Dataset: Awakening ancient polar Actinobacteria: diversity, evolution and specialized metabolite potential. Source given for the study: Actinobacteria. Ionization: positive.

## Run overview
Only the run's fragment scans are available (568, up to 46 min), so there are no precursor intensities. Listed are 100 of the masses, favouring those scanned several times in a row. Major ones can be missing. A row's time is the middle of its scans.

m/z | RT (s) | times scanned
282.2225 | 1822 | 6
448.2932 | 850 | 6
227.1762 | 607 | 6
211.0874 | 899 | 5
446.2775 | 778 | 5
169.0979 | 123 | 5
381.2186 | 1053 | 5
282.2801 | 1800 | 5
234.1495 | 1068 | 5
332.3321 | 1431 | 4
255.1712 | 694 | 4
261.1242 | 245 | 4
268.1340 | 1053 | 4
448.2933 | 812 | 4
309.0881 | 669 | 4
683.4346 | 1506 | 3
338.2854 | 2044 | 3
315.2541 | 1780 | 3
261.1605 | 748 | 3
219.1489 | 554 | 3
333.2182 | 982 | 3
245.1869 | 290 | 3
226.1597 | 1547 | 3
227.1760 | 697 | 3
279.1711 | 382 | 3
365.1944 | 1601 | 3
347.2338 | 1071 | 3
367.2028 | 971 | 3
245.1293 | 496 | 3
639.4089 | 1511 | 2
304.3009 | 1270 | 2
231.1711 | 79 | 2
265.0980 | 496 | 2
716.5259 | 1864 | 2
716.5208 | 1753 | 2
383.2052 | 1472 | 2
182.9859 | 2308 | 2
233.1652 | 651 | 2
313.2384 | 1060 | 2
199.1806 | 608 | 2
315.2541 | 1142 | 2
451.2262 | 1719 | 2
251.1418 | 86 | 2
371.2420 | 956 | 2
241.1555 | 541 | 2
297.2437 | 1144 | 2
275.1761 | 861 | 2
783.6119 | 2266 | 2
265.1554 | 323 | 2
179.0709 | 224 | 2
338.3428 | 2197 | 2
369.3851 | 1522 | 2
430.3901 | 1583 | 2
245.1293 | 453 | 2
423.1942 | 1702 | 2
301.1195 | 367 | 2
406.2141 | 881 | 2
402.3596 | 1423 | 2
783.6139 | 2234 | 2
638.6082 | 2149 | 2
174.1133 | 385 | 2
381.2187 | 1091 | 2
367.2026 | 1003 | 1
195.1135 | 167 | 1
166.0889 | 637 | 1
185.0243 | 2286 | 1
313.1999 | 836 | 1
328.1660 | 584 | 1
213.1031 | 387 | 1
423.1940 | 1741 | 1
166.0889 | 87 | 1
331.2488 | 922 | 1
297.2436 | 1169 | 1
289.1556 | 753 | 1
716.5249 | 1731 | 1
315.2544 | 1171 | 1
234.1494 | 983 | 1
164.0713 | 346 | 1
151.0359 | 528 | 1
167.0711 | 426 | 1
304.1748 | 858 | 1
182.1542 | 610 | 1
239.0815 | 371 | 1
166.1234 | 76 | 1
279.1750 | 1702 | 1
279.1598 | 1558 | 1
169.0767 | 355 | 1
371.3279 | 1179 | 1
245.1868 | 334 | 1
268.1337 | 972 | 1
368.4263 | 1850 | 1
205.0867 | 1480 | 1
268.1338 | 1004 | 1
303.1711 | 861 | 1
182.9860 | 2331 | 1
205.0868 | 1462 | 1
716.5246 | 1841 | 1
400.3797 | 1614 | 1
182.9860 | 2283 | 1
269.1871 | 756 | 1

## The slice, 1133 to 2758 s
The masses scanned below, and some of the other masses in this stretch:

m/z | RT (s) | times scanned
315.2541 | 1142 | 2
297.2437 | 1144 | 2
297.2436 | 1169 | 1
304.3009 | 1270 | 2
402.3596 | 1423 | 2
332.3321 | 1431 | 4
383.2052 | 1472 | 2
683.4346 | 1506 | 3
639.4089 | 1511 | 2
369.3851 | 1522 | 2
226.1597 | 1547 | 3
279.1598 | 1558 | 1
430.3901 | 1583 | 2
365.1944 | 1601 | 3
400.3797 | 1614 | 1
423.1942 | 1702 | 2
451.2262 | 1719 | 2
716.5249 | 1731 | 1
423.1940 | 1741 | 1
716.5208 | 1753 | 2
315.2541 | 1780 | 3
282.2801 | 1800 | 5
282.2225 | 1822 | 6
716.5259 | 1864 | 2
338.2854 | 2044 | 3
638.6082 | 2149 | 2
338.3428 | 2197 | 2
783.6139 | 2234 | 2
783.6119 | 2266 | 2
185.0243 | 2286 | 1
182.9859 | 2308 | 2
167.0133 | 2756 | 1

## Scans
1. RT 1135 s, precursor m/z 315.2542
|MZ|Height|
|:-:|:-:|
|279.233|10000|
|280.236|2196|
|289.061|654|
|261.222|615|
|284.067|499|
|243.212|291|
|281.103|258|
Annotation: Ion C18H35O4+, likely [M+H]+ of C18H34O4; structure open. (p = 0.91).
Peak assignments: 279.233 = C18H31O2+; 261.222 = C18H29O+

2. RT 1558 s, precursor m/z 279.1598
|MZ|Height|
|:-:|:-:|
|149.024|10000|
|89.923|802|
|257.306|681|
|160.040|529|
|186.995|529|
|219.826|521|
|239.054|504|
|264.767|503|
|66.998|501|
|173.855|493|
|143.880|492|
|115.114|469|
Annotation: Ion C16H23O4+, likely [M+H]+ of C16H22O4; structure open. (p = 0.80).
Peak assignments: 149.024 = C8H5O3+
Structure candidates for C16H22O4 [M+H]+, most likely first: Dibutyl phthalate, CCCCOC(=O)c1ccccc1C(=O)OCCCC: 0.11; Diisobutyl phthalate, CC(C)COC(=O)c1ccccc1C(=O)OCC(C)C: 0.07; Octyl hydrogen phthalate, CCCCCCCCOC(=O)c1ccccc1C(=O)O: 0.06; other: 0.76

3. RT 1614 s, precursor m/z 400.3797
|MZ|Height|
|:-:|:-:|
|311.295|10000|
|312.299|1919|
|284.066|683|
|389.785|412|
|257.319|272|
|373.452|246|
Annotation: Ranked ion formulas (unconfirmed): C24H50NO3+, score 0.14.

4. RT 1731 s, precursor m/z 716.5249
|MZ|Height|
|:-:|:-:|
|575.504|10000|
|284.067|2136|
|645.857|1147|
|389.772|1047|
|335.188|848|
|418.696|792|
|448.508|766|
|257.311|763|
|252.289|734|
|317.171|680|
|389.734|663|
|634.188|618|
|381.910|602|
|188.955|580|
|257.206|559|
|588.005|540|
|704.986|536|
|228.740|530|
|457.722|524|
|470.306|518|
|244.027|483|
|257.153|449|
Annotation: [M+H]+ of PE 34:2, C39H74NO8P (rule-based lipid annotation).
Peak assignments: 575.504 = C37H67O4+; 470.306 = C25H45NO5P+; 257.153 = C17H21O2+

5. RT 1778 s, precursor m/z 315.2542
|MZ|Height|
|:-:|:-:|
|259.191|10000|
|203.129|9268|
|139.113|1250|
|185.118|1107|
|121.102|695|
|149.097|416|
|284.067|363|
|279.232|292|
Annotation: Putatively Dibutyl sebacate (C18H34O4, [M+H]+): CCCCOC(=O)CCCCCCCCC(=O)OCCCC.
Peak assignments: 259.191 = C14H27O4+ (*OC(=O)CCCCCCCCC(=O)OCCCC); 203.129 = C10H19O4+; 185.118 = C10H17O3+; 149.097 = C10H13O+; 139.113 = C9H15O+; 121.102 = C9H13+

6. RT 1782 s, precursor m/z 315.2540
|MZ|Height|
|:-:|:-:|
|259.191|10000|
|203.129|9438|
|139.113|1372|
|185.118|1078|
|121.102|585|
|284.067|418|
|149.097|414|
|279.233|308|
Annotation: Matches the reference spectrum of Dibutyl sebacate. Formula C18H34O4, ion [M+H]+, structure CCCCOC(=O)CCCCCCCCC(=O)OCCCC.
Peak assignments: 259.191 = C14H27O4+ (*OC(=O)CCCCCCCCC(=O)OCCCC); 203.129 = C10H19O4+; 185.118 = C10H17O3+; 149.097 = C10H13O+; 139.113 = C9H15O+; 121.102 = C9H13+

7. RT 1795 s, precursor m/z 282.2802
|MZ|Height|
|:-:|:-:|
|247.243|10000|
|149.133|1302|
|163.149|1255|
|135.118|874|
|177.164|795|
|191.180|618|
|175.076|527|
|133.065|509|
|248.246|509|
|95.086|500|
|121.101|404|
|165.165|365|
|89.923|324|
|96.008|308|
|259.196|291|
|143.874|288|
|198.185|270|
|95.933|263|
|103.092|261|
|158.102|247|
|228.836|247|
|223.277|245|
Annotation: Ion formula C18H36NO+; adduct and structure open. (p = 1.00).
Peak assignments: 247.243 = C18H31+; 149.133 = C11H17+; 135.118 = C10H15+; 121.101 = C9H13+; 95.086 = C7H11+

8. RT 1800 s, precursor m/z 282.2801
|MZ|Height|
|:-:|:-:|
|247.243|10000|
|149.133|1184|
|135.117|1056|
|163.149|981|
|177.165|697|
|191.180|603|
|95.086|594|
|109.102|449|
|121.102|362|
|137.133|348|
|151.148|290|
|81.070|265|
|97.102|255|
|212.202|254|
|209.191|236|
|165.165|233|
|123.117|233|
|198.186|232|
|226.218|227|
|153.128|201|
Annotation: Ion formula C18H36NO+; adduct and structure open. (p = 1.00).
Peak assignments: 247.243 = C18H31+; 149.133 = C11H17+; 135.117 = C10H15+; 109.102 = C8H13+; 95.086 = C7H11+

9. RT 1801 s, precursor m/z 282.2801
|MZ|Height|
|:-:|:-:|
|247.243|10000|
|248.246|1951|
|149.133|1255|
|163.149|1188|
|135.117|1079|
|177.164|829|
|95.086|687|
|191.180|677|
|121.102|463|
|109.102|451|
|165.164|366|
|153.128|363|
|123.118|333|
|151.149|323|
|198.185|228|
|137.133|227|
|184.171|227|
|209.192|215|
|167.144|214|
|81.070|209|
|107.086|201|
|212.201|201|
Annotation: Ion formula C18H36NO+; adduct and structure open. (p = 1.00).
Peak assignments: 247.243 = C18H31+; 149.133 = C11H17+; 135.117 = C10H15+; 121.102 = C9H13+; 109.102 = C8H13+; 95.086 = C7H11+

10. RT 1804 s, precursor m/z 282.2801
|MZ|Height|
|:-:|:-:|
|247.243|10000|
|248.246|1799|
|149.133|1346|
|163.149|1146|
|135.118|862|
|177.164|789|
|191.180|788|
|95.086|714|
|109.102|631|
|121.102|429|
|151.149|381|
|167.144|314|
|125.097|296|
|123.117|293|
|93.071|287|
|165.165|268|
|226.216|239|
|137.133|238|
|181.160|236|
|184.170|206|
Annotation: Ion formula C18H36NO+; adduct and structure open. (p = 1.00). Likely class: Fatty Acyls.
Peak assignments: 247.243 = C18H31+; 149.133 = C11H17+; 135.118 = C10H15+; 121.102 = C9H13+; 109.102 = C8H13+; 95.086 = C7H11+

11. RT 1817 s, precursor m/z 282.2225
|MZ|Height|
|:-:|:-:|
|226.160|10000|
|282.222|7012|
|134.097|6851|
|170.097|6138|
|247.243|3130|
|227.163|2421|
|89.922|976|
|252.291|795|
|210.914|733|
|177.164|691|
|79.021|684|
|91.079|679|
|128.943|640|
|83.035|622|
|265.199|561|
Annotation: Ion C20H28N+, likely [M+H]+ of C20H27N; structure open. (p = 0.97).
Peak assignments: 282.222 = C20H28N+ (precursor); 226.160 = C16H20N+; 177.164 = C13H21+; 170.097 = C12H12N+; 134.097 = C9H12N+
Structure candidates for C20H27N [M+H]+, most likely first: DBDPA, CC(C)(C)c1ccc(Nc2ccc(C(C)(C)C)cc2)cc1: 0.28; other: 0.72

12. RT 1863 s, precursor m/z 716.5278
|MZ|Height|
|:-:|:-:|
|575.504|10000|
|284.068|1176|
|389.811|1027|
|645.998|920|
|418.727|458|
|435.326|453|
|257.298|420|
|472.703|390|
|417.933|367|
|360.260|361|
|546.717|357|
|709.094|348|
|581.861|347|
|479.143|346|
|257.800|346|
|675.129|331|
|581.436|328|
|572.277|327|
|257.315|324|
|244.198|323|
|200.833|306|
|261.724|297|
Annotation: Level 3: PE 34:2 | C39H74NO8P | [M+H]+.
Peak assignments: 575.504 = C37H67O4+; 435.326 = C23H48O5P+

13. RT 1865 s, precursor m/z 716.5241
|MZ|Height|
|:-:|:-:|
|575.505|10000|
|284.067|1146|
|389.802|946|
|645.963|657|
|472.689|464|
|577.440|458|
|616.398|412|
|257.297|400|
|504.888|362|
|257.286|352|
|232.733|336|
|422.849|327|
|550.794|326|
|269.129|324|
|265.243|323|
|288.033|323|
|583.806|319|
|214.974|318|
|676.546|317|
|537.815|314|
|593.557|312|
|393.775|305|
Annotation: PE 34:2, C39H74NO8P, [M+H]+; phosphatidylethanolamine by its class-specific fragments. Sum composition; the individual chains are not resolved.
Peak assignments: 616.398 = C32H59NO8P+; 575.505 = C37H67O4+

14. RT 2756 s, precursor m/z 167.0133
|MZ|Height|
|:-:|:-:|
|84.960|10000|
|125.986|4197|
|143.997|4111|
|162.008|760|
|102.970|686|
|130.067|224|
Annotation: Reads as inorganic or metal-containing ion. (p = 0.80)

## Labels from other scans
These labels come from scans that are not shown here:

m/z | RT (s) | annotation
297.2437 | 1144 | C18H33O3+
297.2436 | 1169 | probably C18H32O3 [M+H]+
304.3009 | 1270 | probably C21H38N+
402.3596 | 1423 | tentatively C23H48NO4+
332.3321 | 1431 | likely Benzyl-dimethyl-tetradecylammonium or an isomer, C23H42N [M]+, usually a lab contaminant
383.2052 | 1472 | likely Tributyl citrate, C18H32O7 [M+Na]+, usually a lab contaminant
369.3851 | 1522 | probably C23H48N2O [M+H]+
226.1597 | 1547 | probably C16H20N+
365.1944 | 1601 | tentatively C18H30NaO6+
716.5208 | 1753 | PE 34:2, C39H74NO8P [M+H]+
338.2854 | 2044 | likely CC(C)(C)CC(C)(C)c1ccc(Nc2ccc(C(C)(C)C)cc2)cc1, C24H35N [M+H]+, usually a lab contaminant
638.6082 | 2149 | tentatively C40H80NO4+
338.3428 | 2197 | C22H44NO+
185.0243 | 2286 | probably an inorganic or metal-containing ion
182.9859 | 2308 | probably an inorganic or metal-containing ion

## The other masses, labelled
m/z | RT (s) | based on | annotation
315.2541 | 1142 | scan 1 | probably C18H34O4 [M+H]+
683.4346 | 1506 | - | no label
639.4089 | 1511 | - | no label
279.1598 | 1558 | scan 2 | probably C16H22O4 [M+H]+
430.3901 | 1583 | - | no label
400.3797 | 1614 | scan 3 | no label
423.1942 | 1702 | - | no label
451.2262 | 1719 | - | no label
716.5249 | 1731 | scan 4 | PE 34:2, C39H74NO8P [M+H]+
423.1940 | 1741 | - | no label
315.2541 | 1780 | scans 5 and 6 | putatively Dibutyl sebacate, C18H34O4 [M+H]+, usually a lab contaminant
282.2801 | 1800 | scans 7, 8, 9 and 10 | C18H36NO+
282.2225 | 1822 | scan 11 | probably C20H27N [M+H]+
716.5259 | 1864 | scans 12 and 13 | PE 34:2, C39H74NO8P [M+H]+
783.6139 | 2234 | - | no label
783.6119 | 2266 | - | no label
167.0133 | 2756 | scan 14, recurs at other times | probably an inorganic or metal-containing ion (perhaps background, or a peak's tail)